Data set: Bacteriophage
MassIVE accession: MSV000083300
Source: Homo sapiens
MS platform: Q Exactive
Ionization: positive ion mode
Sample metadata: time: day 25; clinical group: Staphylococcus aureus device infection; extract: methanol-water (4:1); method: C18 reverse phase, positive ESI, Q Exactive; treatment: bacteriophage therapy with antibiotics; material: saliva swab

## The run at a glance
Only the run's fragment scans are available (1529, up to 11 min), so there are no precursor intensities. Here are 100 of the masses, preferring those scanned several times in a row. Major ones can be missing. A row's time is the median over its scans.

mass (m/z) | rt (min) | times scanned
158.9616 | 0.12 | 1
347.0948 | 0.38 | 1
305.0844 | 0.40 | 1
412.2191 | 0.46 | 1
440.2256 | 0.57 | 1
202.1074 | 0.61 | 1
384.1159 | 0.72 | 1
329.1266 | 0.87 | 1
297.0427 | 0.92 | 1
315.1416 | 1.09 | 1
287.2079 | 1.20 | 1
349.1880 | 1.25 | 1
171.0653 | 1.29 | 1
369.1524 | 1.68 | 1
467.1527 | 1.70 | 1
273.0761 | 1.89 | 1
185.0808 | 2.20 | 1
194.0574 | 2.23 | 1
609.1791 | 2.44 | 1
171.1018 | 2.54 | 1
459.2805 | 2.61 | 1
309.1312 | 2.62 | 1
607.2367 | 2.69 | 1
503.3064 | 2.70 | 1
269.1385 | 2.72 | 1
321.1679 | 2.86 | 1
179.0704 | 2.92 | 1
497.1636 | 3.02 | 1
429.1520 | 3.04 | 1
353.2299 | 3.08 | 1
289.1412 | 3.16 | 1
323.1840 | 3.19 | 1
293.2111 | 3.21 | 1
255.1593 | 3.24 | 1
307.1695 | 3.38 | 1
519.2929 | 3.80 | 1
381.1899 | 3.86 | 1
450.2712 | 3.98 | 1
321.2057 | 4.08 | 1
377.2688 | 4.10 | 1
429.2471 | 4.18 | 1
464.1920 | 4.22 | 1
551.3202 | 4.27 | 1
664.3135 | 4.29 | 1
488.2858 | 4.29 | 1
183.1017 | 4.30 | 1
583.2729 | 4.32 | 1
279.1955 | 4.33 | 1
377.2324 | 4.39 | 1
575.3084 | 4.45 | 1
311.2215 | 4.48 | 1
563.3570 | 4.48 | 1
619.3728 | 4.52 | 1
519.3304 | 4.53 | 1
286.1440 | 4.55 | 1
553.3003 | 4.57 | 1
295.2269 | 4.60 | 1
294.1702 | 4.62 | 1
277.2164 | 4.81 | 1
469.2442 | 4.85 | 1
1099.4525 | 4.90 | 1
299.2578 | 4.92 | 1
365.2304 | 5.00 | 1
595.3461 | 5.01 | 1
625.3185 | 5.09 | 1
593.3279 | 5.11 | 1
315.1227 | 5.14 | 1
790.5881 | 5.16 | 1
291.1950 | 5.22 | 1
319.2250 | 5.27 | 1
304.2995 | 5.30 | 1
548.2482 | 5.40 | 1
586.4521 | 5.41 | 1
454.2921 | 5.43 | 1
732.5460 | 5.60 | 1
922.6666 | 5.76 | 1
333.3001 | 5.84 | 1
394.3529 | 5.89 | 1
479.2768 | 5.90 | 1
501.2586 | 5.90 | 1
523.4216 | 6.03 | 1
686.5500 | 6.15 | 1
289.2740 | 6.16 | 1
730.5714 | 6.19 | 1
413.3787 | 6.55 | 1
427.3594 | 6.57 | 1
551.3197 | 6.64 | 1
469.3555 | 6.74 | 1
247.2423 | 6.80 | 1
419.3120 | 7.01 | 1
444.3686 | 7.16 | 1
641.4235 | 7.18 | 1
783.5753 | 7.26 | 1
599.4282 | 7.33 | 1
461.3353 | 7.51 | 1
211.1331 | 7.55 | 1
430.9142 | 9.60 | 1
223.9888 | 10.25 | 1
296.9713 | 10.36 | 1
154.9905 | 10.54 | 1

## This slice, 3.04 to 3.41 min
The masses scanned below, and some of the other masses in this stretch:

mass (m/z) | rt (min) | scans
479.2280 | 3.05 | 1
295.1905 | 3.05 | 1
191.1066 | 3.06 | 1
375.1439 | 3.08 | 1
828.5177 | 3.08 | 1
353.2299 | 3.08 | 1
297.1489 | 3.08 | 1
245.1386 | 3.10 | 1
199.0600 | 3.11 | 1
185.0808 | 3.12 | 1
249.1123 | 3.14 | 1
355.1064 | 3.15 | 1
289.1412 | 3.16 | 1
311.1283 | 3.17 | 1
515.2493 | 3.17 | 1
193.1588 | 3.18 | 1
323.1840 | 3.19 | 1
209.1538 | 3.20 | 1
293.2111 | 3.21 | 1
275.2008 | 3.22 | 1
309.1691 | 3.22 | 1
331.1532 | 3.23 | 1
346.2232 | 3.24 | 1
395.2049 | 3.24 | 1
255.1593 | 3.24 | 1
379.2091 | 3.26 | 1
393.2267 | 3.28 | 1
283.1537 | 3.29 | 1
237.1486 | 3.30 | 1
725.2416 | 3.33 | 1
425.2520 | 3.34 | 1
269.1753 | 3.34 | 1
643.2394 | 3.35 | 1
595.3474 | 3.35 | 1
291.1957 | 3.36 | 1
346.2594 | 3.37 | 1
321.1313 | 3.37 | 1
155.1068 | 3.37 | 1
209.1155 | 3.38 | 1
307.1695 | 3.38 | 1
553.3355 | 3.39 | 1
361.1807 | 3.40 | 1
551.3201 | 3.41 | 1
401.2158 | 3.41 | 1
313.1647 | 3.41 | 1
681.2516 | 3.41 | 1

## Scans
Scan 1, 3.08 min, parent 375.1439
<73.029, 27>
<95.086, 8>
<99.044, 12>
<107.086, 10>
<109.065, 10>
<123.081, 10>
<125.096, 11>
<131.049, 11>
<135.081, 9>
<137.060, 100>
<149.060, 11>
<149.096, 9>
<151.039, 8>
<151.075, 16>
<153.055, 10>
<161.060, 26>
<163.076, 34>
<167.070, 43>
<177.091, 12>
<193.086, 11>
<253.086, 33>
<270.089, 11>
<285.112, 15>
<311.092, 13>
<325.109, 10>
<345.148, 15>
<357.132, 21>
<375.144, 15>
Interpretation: Ion formula C20H23O7+; adduct and structure open.
Peak assignments: m/z 73.029 C3H5O2+ | m/z 95.086 C7H11+ | m/z 99.044 C5H7O2+ | m/z 107.086 C8H11+ | m/z 109.065 C7H9O+ | m/z 123.081 C8H11O+ | m/z 125.096 C8H13O+ | m/z 131.049 C9H7O+ | m/z 135.081 C9H11O+ | m/z 137.060 C8H9O2+ | m/z 149.060 C9H9O2+ | m/z 149.096 C10H13O+ | m/z 151.039 C8H7O3+ | m/z 151.075 C9H11O2+ | m/z 153.055 C8H9O3+ | m/z 161.060 C10H9O2+ | m/z 163.076 C10H11O2+ | m/z 167.070 C9H11O3+ | m/z 177.091 C11H13O2+ loss of C9H10O5 | m/z 193.086 C11H13O3+ loss of C9H10O4 | m/z 253.086 C16H13O3+ loss of C4H10O4 | m/z 270.089 C16H14O4+• | m/z 285.112 C17H17O4+ loss of C3H6O3 | m/z 311.092 C18H15O5+ | m/z 357.132 C20H21O6+ loss of H2O | m/z 375.144 C20H23O7+ precursor

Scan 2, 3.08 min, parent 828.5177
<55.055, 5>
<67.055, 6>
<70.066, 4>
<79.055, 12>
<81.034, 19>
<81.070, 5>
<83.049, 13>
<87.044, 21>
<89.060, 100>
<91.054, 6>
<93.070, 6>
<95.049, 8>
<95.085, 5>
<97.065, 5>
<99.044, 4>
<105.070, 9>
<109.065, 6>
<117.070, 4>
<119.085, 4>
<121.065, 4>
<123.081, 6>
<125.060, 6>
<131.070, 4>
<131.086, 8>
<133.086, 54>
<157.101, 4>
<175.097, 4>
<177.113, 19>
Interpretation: Tentatively OCCOCCOCCOCCOCCOCCOCCOCCOCCOCCOCCOCCOCCOCCOCCOCCOCCOCCO (C36H74O19, [M+NH4]+). Likely class: Organooxygen compounds. This scan alone may not settle the call.
Ranked candidates for C36H74O19 [M+NH4]+: OCCOCCOCCOCCOCCOCCOCCOCCOCCOCCOCCOCCOCCOCCOCCOCCOCCOCCO: 64% | other: 36%
Peak assignments: m/z 55.055 C4H7+ | m/z 67.055 C5H7+ | m/z 79.055 C6H7+ | m/z 81.034 C5H5O+ | m/z 81.070 C6H9+ | m/z 83.049 C5H7O+ | m/z 87.044 C4H7O2+ | m/z 89.060 C4H9O2+ | m/z 91.054 C7H7+ | m/z 93.070 C7H9+ | m/z 95.049 C6H7O+ | m/z 95.085 C7H11+ | m/z 97.065 C6H9O+ | m/z 105.070 C8H9+ | m/z 109.065 C7H9O+ | m/z 117.070 C9H9+ | m/z 123.081 C8H11O+ | m/z 125.060 C7H9O2+ | m/z 131.070 C6H11O3+ | m/z 131.086 C10H11+ | m/z 133.086 C6H13O3+ | m/z 175.097 C8H15O4+ | m/z 177.113 C8H17O4+

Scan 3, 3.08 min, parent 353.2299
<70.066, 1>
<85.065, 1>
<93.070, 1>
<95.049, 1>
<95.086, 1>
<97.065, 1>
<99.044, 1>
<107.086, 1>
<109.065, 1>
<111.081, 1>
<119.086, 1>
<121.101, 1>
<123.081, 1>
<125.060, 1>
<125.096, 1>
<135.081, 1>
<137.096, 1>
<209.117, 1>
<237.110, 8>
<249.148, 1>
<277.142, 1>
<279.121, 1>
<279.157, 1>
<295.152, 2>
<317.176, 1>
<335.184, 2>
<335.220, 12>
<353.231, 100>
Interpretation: Ion formula probably C18H34NaO5+.
Peak assignments: m/z 85.065 C5H9O+ | m/z 93.070 C7H9+ | m/z 95.049 C6H7O+ | m/z 95.086 C7H11+ | m/z 97.065 C6H9O+ | m/z 99.044 C5H7O2+ | m/z 107.086 C8H11+ | m/z 109.065 C7H9O+ | m/z 111.081 C7H11O+ | m/z 119.086 C9H11+ | m/z 121.101 C9H13+ | m/z 123.081 C8H11O+ | m/z 125.060 C7H9O2+ | m/z 125.096 C8H13O+ | m/z 135.081 C9H11O+ | m/z 137.096 C9H13O+ | m/z 237.110 C11H18NaO4+ loss of C7H16O | m/z 279.157 C14H24NaO4+ loss of C4H10O | m/z 295.152 C14H24NaO5+ loss of C4H10 | m/z 335.220 C18H32NaO4+ loss of H2O | m/z 353.231 C18H34NaO5+ precursor

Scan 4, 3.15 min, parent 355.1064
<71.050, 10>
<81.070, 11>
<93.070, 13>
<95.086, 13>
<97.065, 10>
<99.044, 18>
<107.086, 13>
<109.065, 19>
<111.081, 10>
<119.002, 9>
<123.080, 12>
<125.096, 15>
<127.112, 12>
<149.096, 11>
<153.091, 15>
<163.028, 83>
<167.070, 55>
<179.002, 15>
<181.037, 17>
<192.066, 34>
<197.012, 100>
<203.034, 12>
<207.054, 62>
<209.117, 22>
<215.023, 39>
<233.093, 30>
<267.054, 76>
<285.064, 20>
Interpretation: Reads as metal adduct ion. This scan alone may not settle the call.

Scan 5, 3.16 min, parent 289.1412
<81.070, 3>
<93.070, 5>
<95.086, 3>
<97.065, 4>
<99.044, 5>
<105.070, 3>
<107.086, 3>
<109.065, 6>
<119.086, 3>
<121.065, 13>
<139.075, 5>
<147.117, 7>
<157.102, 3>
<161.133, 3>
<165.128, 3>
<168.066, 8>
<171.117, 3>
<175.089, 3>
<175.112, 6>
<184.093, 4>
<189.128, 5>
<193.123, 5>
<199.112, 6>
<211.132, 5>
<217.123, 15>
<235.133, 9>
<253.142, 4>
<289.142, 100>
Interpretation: C15H22NaO4+; most likely C15H22O4 as [M+Na]+. No structure assigned.
Peak assignments: m/z 81.070 C6H9+ | m/z 93.070 C7H9+ loss of C8H13NaO4 | m/z 95.086 C7H11+ loss of C8H11NaO4 | m/z 97.065 C6H9O+ loss of C9H13NaO3 | m/z 99.044 C5H7O2+ loss of C10H15NaO2 | m/z 105.070 C8H9+ loss of C7H13NaO4 | m/z 107.086 C8H11+ loss of C7H11NaO4 | m/z 109.065 C7H9O+ loss of C8H13NaO3 | m/z 119.086 C9H11+ loss of C6H11NaO4 | m/z 121.065 C8H9O+ loss of C7H13NaO3 | m/z 139.075 C8H11O2+ loss of C7H11NaO2 | m/z 147.117 C11H15+ loss of C4H7NaO4 | m/z 157.102 C12H13+ | m/z 161.133 C12H17+ loss of C3H5NaO4 | m/z 165.128 C11H17O+ loss of C4H5NaO3 | m/z 171.117 C13H15+ | m/z 175.112 C12H15O+ loss of C3H7NaO3 | m/z 189.128 C13H17O+ loss of C2H5NaO3 | m/z 193.123 C12H17O2+ loss of C3H5NaO2 | m/z 199.112 C14H15O+ | m/z 211.132 C12H19O3+ loss of C3H3NaO | m/z 217.123 C14H17O2+ | m/z 235.133 C14H19O3+ loss of CH3NaO | m/z 289.142 C15H22NaO4+ precursor

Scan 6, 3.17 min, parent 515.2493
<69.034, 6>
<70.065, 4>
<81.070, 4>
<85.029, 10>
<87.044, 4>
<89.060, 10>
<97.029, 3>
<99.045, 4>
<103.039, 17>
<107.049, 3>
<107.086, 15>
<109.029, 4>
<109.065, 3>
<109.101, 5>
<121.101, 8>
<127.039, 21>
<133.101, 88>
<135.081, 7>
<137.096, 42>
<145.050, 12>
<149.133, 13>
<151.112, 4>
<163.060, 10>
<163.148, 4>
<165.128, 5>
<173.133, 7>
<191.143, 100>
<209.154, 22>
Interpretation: Ion formula C25H39O11+; adduct and structure open. Likely class: Saccharolipids.
Peak assignments: m/z 69.034 C4H5O+ | m/z 85.029 C4H5O2+ | m/z 87.044 C4H7O2+ | m/z 89.060 C4H9O2+ | m/z 99.045 C5H7O2+ | m/z 103.039 C4H7O3+ | m/z 107.086 C8H11+ | m/z 109.029 C6H5O2+ | m/z 109.101 C8H13+ | m/z 121.101 C9H13+ | m/z 127.039 C6H7O3+ | m/z 133.101 C10H13+ | m/z 135.081 C9H11O+ | m/z 137.096 C9H13O+ | m/z 145.050 C6H9O4+ | m/z 149.133 C11H17+ | m/z 151.112 C10H15O+ | m/z 163.060 C6H11O5+ | m/z 163.148 C12H19+ | m/z 165.128 C11H17O+ | m/z 173.133 C13H17+ | m/z 191.143 C13H19O+ | m/z 209.154 C13H21O2+

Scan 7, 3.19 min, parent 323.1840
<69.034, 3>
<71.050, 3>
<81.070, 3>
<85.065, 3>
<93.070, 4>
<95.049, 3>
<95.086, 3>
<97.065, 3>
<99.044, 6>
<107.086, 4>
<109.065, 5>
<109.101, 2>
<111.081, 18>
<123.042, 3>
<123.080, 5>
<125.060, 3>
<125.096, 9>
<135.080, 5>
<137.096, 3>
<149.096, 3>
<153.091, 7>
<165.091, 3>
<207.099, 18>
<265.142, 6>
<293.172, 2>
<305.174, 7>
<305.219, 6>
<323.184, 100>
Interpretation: Mass differences fit H2O to 305.174. Low-mass fragments fit 149.096 C10H13O+, 137.096 C9H13O+, 135.080 C9H11O+, 125.096 C8H13O+, 125.060 C7H9O2+, 123.080 C8H11O+, 111.081 C7H11O+, 109.101 C8H13+, 109.065 C7H9O+, 107.086 C8H11+, 99.044 C5H7O2+, 97.065 C6H9O+, 95.086 C7H11+, 95.049 C6H7O+, 93.070 C7H9+, 85.065 C5H9O+, 81.070 C6H9+, 71.050 C4H7O+, 69.034 C4H5O+.

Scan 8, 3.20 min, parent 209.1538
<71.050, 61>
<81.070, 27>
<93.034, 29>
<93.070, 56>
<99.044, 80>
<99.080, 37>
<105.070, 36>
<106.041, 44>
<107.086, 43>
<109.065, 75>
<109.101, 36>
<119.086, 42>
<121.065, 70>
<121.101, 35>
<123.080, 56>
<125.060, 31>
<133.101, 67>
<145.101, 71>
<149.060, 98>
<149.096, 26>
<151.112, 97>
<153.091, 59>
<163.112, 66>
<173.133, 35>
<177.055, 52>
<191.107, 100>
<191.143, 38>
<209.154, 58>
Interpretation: C13H21O2+; most likely C13H20O2 as [M+H]+. No structure assigned.
Peak assignments: m/z 71.050 C4H7O+ loss of C9H14O | m/z 81.070 C6H9+ loss of C7H12O2 | m/z 93.034 C6H5O+ loss of C7H16O | m/z 93.070 C7H9+ loss of C6H12O2 | m/z 99.044 C5H7O2+ loss of C8H14 | m/z 99.080 C6H11O+ loss of C7H10O | m/z 105.070 C8H9+ loss of C5H12O2 | m/z 106.041 C7H6O+• | m/z 107.086 C8H11+ loss of C5H10O2 | m/z 109.065 C7H9O+ loss of C6H12O | m/z 109.101 C8H13+ loss of C5H8O2 | m/z 119.086 C9H11+ loss of C4H10O2 | m/z 121.065 C8H9O+ loss of C5H12O | m/z 121.101 C9H13+ loss of C4H8O2 | m/z 123.080 C8H11O+ loss of C5H10O | m/z 125.060 C7H9O2+ loss of C6H12 | m/z 133.101 C10H13+ loss of C3H8O2 | m/z 145.101 C11H13+ | m/z 149.096 C10H13O+ loss of C3H8O | m/z 151.112 C10H15O+ loss of C3H6O | m/z 153.091 C9H13O2+ loss of C4H8 | m/z 163.112 C11H15O+ loss of C2H6O | m/z 173.133 C13H17+ loss of 2 H2O | m/z 191.143 C13H19O+ loss of H2O | m/z 209.154 C13H21O2+ precursor

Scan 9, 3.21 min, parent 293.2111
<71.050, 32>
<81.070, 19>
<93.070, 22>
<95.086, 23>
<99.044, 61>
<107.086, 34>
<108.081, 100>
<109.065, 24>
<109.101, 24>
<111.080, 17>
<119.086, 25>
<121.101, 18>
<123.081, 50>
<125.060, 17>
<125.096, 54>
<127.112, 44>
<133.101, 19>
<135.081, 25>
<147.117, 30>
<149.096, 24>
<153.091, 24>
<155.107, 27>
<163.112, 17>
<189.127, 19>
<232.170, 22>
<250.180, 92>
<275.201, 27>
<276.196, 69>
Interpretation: Mass differences fit H2O to 275.201. Low-mass fragments fit 163.112 C11H15O+, 155.107 C9H15O2+, 149.096 C10H13O+, 147.117 C11H15+, 135.081 C9H11O+, 133.101 C10H13+, 127.112 C8H15O+, 125.096 C8H13O+, 125.060 C7H9O2+, 123.081 C8H11O+, 121.101 C9H13+, 119.086 C9H11+, 111.080 C7H11O+, 109.101 C8H13+, 109.065 C7H9O+, 107.086 C8H11+, 99.044 C5H7O2+, 95.086 C7H11+, 93.070 C7H9+, 81.070 C6H9+, 71.050 C4H7O+.

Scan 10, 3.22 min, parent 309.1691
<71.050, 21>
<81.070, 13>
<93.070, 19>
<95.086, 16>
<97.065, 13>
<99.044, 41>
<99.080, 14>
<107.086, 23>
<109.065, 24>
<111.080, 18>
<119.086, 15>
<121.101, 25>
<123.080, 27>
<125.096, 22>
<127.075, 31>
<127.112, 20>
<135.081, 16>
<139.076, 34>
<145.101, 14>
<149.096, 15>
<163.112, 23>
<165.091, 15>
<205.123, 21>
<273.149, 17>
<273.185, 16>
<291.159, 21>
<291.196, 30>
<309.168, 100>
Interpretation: Tentative formulas, best first: C17H25O5+, score 0.86. Assuming C17H25O5+: assigned ions: 291.159 C17H23O4+, 273.149 C17H21O3+, 205.123 C13H17O2+, 165.091 C10H13O2+, 163.112 C11H15O+, 149.096 C10H13O+, 145.101 C11H13+, 139.076 C8H11O2+, 135.081 C9H11O+, 127.112 C8H15O+, 127.075 C7H11O2+, 125.096 C8H13O+, 123.080 C8H11O+, 121.101 C9H13+, 119.086 C9H11+, 111.080 C7H11O+, 109.065 C7H9O+, 107.086 C8H11+, 99.080 C6H11O+, 99.044 C5H7O2+, 97.065 C6H9O+, 95.086 C7H11+, 93.070 C7H9+, 81.070 C6H9+, 71.050 C4H7O+. Mass differences fit H2O to 291.159, 2 H2O to 273.149, C6H10O4 to 163.112.

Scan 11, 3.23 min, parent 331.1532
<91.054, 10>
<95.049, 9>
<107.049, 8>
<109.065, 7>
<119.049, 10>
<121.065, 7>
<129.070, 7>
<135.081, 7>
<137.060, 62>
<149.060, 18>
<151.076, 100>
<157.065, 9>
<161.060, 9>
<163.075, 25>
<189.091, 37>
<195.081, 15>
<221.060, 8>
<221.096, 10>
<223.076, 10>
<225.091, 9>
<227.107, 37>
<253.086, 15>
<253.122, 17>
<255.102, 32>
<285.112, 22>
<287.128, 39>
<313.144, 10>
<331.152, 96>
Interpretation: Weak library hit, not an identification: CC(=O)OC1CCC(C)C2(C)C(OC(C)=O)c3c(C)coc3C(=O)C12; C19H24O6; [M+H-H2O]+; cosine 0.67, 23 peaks. Tentative formulas, best first: C19H23O5+, score 0.85. Assuming C19H23O5+: fragment formulas: 313.144 C19H21O4+, 287.128 C17H19O4+, 285.112 C17H17O4+, 255.102 C16H15O3+, 253.122 C17H17O2+, 253.086 C16H13O3+, 227.107 C15H15O2+, 225.091 C15H13O2+, 221.096 C16H13O+, 195.081 C14H11O+, 189.091 C12H13O2+, 163.075 C10H11O2+, 161.060 C10H9O2+, 157.065 C11H9O+, 151.076 C9H11O2+, 149.060 C9H9O2+, 137.060 C8H9O2+, 135.081 C9H11O+, 129.070 C10H9+, 121.065 C8H9O+, 119.049 C8H7O+, 109.065 C7H9O+, 107.049 C7H7O+, 95.049 C6H7O+, 91.054 C7H7+. Mass differences fit H2O to 313.144, C2H6O to 285.112.

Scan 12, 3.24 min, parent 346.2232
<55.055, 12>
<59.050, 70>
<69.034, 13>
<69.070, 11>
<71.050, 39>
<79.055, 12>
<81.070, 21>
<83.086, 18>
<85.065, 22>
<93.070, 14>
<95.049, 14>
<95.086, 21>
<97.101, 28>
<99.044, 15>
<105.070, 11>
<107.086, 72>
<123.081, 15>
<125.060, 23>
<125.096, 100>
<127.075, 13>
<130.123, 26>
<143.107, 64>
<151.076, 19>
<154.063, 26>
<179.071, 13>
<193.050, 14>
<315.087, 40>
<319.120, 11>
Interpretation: Ion formula probably C17H32NO6+.
Peak assignments: m/z 55.055 C4H7+ | m/z 59.050 C3H7O+ | m/z 69.034 C4H5O+ | m/z 69.070 C5H9+ | m/z 71.050 C4H7O+ | m/z 79.055 C6H7+ | m/z 81.070 C6H9+ | m/z 83.086 C6H11+ | m/z 85.065 C5H9O+ | m/z 93.070 C7H9+ | m/z 95.049 C6H7O+ | m/z 95.086 C7H11+ | m/z 97.101 C7H13+ | m/z 99.044 C5H7O2+ | m/z 105.070 C8H9+ | m/z 107.086 C8H11+ | m/z 123.081 C8H11O+ | m/z 125.060 C7H9O2+ | m/z 125.096 C8H13O+ | m/z 127.075 C7H11O2+ | m/z 143.107 C8H15O2+ | m/z 151.076 C9H11O2+ | m/z 154.063 C8H10O3+• | m/z 179.071 C10H11O3+

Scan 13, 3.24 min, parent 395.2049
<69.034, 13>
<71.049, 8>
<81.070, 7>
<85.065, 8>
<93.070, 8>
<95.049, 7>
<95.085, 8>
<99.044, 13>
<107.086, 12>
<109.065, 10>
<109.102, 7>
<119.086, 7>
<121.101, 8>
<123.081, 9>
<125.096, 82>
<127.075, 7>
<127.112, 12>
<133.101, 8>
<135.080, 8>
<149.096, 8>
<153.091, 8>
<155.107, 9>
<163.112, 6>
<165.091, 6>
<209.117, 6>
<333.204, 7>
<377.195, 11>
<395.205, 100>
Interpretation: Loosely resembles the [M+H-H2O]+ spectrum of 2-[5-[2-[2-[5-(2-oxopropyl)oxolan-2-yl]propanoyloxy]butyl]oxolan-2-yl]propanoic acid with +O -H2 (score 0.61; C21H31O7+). Tentative formulas, best first: C19H32NaO7+, score 0.45. Mass differences fit H2O to 377.195. Low-mass fragments fit 163.112 C11H15O+, 155.107 C9H15O2+, 149.096 C10H13O+, 133.101 C10H13+, 127.112 C8H15O+, 127.075 C7H11O2+, 125.096 C8H13O+, 123.081 C8H11O+, 121.101 C9H13+, 119.086 C9H11+, 109.102 C8H13+, 109.065 C7H9O+, 107.086 C8H11+, 99.044 C5H7O2+, 95.085 C7H11+, 95.049 C6H7O+, 93.070 C7H9+, 85.065 C5H9O+, 81.070 C6H9+, 71.049 C4H7O+, 69.034 C4H5O+.

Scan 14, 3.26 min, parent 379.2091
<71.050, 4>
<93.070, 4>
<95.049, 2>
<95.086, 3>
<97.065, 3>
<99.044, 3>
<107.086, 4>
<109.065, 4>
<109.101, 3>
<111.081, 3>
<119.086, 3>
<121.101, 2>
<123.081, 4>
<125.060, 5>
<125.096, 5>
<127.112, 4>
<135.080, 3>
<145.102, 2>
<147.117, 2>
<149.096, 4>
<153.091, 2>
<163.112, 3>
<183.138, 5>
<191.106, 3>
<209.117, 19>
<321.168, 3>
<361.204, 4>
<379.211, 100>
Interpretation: Low-mass fragments fit 163.112 C11H15O+, 149.096 C10H13O+, 147.117 C11H15+, 145.102 C11H13+, 135.080 C9H11O+, 127.112 C8H15O+, 125.096 C8H13O+, 125.060 C7H9O2+, 123.081 C8H11O+, 121.101 C9H13+, 119.086 C9H11+, 111.081 C7H11O+, 109.101 C8H13+, 109.065 C7H9O+, 107.086 C8H11+, 99.044 C5H7O2+, 97.065 C6H9O+, 95.086 C7H11+, 95.049 C6H7O+, 93.070 C7H9+, 71.050 C4H7O+.

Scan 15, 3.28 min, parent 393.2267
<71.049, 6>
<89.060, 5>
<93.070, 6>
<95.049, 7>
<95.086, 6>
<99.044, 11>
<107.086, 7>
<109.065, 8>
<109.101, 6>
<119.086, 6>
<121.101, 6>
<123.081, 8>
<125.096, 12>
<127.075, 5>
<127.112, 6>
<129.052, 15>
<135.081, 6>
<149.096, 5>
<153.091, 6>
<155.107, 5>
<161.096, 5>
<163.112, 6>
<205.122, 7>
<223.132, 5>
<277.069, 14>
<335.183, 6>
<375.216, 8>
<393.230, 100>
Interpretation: Mass differences fit H2O to 375.216. Low-mass fragments fit 155.107 C9H15O2+, 149.096 C10H13O+, 135.081 C9H11O+, 127.112 C8H15O+, 127.075 C7H11O2+, 125.096 C8H13O+, 123.081 C8H11O+, 121.101 C9H13+, 119.086 C9H11+, 109.101 C8H13+, 109.065 C7H9O+, 107.086 C8H11+, 99.044 C5H7O2+, 95.086 C7H11+, 95.049 C6H7O+, 93.070 C7H9+, 89.060 C4H9O2+, 71.049 C4H7O+.

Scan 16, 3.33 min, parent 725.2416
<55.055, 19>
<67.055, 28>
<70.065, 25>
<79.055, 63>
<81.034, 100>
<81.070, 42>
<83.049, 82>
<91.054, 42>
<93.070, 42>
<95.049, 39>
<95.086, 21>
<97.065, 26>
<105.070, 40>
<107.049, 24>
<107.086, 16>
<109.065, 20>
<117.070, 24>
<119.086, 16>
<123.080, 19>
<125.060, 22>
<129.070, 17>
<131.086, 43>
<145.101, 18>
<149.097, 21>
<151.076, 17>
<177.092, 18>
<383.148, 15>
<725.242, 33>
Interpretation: Tentative formulas, best first: C32H41N2O17+, score 0.10. Low-mass fragments fit 149.097 C10H13O+, 145.101 C11H13+, 131.086 C10H11+, 129.070 C10H9+, 125.060 C7H9O2+, 123.080 C8H11O+, 119.086 C9H11+, 117.070 C9H9+, 109.065 C7H9O+, 107.086 C8H11+, 107.049 C7H7O+, 105.070 C8H9+, 97.065 C6H9O+, 95.086 C7H11+, 95.049 C6H7O+, 93.070 C7H9+, 91.054 C7H7+, 83.049 C5H7O+, 81.070 C6H9+, 81.034 C5H5O+, 79.055 C6H7+, 70.065 C4H8N+, 67.055 C5H7+, 55.055 C4H7+.

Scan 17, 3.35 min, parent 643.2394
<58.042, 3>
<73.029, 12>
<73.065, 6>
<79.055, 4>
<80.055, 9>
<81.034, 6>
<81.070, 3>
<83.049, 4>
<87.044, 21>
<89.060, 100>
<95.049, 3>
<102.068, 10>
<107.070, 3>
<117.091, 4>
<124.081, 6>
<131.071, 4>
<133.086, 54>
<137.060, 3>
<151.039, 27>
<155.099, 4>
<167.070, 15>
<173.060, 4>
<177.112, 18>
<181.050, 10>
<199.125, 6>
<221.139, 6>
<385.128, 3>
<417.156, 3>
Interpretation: Ion formula C33H39O13+; adduct and structure open. Likely class: Tannins. This scan alone may not settle the call.
Peak assignments: m/z 73.029 C3H5O2+ | m/z 73.065 C4H9O+ | m/z 79.055 C6H7+ | m/z 81.034 C5H5O+ | m/z 83.049 C5H7O+ | m/z 87.044 C4H7O2+ | m/z 89.060 C4H9O2+ | m/z 133.086 C6H13O3+ | m/z 151.039 C8H7O3+ | m/z 167.070 C9H11O3+ | m/z 173.060 C11H9O2+ | m/z 177.112 C8H17O4+ | m/z 181.050 C9H9O4+ | m/z 221.139 C10H21O5+

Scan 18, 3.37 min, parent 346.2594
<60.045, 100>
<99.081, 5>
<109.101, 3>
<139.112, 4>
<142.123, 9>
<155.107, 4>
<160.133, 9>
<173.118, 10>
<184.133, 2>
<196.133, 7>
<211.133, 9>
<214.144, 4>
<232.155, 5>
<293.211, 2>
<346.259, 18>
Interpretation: Ion formula probably C18H36NO5+. This scan alone may not settle the call.
Peak assignments: m/z 99.081 C6H11O+ | m/z 155.107 C9H15O2+ loss of C9H21NO3 | m/z 160.133 C8H18NO2+ loss of C10H18O3 | m/z 173.118 C9H17O3+ loss of C9H19NO2 | m/z 232.155 C11H22NO4+ loss of C7H14O | m/z 346.259 C18H36NO5+ precursor

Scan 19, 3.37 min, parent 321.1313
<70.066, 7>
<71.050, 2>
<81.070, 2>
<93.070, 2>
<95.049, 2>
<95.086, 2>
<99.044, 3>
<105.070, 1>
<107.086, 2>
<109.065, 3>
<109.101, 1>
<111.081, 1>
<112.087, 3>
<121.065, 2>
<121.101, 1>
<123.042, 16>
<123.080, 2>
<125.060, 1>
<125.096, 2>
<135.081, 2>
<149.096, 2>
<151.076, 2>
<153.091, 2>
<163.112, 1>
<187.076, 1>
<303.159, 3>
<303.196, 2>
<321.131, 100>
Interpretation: Low-mass fragments fit 151.076 C9H11O2+, 149.096 C10H13O+, 135.081 C9H11O+, 125.096 C8H13O+, 125.060 C7H9O2+, 123.080 C8H11O+, 121.101 C9H13+, 121.065 C8H9O+, 112.087 C5H10N3+, 111.081 C7H11O+, 109.101 C8H13+, 109.065 C7H9O+, 107.086 C8H11+, 105.070 C8H9+, 99.044 C5H7O2+, 95.086 C7H11+, 95.049 C6H7O+, 93.070 C7H9+, 81.070 C6H9+, 71.050 C4H7O+, 70.066 C4H8N+.

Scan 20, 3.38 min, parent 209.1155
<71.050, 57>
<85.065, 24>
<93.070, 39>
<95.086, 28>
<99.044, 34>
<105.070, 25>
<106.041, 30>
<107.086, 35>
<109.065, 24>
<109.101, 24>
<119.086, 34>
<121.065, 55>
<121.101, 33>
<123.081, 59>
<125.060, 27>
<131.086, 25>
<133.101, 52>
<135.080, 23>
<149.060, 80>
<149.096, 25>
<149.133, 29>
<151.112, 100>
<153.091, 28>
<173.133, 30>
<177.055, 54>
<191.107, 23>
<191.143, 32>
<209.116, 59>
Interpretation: Ion formula probably C10H18NaO3+. This spectrum alone may not be enough to confirm it.
Peak assignments: m/z 71.050 C4H7O+ loss of C6H11NaO2 | m/z 85.065 C5H9O+ loss of C5H9NaO2 | m/z 93.070 C7H9+ | m/z 95.086 C7H11+ loss of C3H7NaO3 | m/z 99.044 C5H7O2+ loss of C5H11NaO | m/z 105.070 C8H9+ | m/z 107.086 C8H11+ | m/z 109.065 C7H9O+ | m/z 109.101 C8H13+ loss of C2H5NaO3 | m/z 119.086 C9H11+ | m/z 121.065 C8H9O+ | m/z 121.101 C9H13+ | m/z 123.081 C8H11O+ | m/z 125.060 C7H9O2+ | m/z 131.086 C10H11+ | m/z 133.101 C10H13+ | m/z 135.080 C9H11O+ | m/z 149.096 C10H13O+ | m/z 151.112 C10H15O+ | m/z 153.091 C9H13O2+ | m/z 209.116 C10H18NaO3+ precursor

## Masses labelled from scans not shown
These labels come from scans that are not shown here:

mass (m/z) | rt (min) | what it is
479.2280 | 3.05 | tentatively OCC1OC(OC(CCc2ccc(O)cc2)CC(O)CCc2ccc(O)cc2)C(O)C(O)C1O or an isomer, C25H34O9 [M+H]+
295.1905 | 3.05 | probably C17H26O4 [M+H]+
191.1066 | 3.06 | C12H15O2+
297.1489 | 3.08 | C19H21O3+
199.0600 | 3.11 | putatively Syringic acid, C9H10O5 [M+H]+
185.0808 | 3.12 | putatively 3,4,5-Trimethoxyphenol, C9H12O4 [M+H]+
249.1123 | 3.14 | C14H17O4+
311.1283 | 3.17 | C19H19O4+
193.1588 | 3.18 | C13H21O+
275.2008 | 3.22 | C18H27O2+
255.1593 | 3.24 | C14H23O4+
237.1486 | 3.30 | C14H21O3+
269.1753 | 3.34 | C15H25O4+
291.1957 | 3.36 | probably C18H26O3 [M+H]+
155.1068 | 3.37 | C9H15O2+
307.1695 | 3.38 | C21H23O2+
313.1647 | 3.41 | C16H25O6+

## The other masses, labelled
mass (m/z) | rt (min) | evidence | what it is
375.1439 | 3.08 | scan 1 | C20H23O7+
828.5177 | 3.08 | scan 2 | tentatively OCCOCCOCCOCCOCCOCCOCCOCCOCCOCCOCCOCCOCCOCCOCCOCCOCCOCCO, C36H74O19 [M+NH4]+, usually a lab contaminant
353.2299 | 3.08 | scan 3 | tentatively C18H34NaO5+
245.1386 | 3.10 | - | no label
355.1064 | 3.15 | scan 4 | probably a metal adduct ion
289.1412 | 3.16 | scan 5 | probably C15H22O4 [M+Na]+
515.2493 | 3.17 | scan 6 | C25H39O11+
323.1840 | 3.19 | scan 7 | no label
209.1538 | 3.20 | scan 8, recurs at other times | probably C13H20O2 [M+H]+ (perhaps background, or a peak's tail)
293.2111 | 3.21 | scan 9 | no label
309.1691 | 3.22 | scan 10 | no label
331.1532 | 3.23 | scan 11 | no label
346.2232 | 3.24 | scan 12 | tentatively C17H32NO6+
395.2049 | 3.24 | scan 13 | no label
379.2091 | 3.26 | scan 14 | no label
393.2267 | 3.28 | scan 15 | no label
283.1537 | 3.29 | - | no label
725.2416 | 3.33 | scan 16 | no label
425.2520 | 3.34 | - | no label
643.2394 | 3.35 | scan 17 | probably C33H39O13+
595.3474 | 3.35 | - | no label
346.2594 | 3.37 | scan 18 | tentatively C18H36NO5+
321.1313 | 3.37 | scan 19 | no label
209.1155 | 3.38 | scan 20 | tentatively C10H18NaO3+
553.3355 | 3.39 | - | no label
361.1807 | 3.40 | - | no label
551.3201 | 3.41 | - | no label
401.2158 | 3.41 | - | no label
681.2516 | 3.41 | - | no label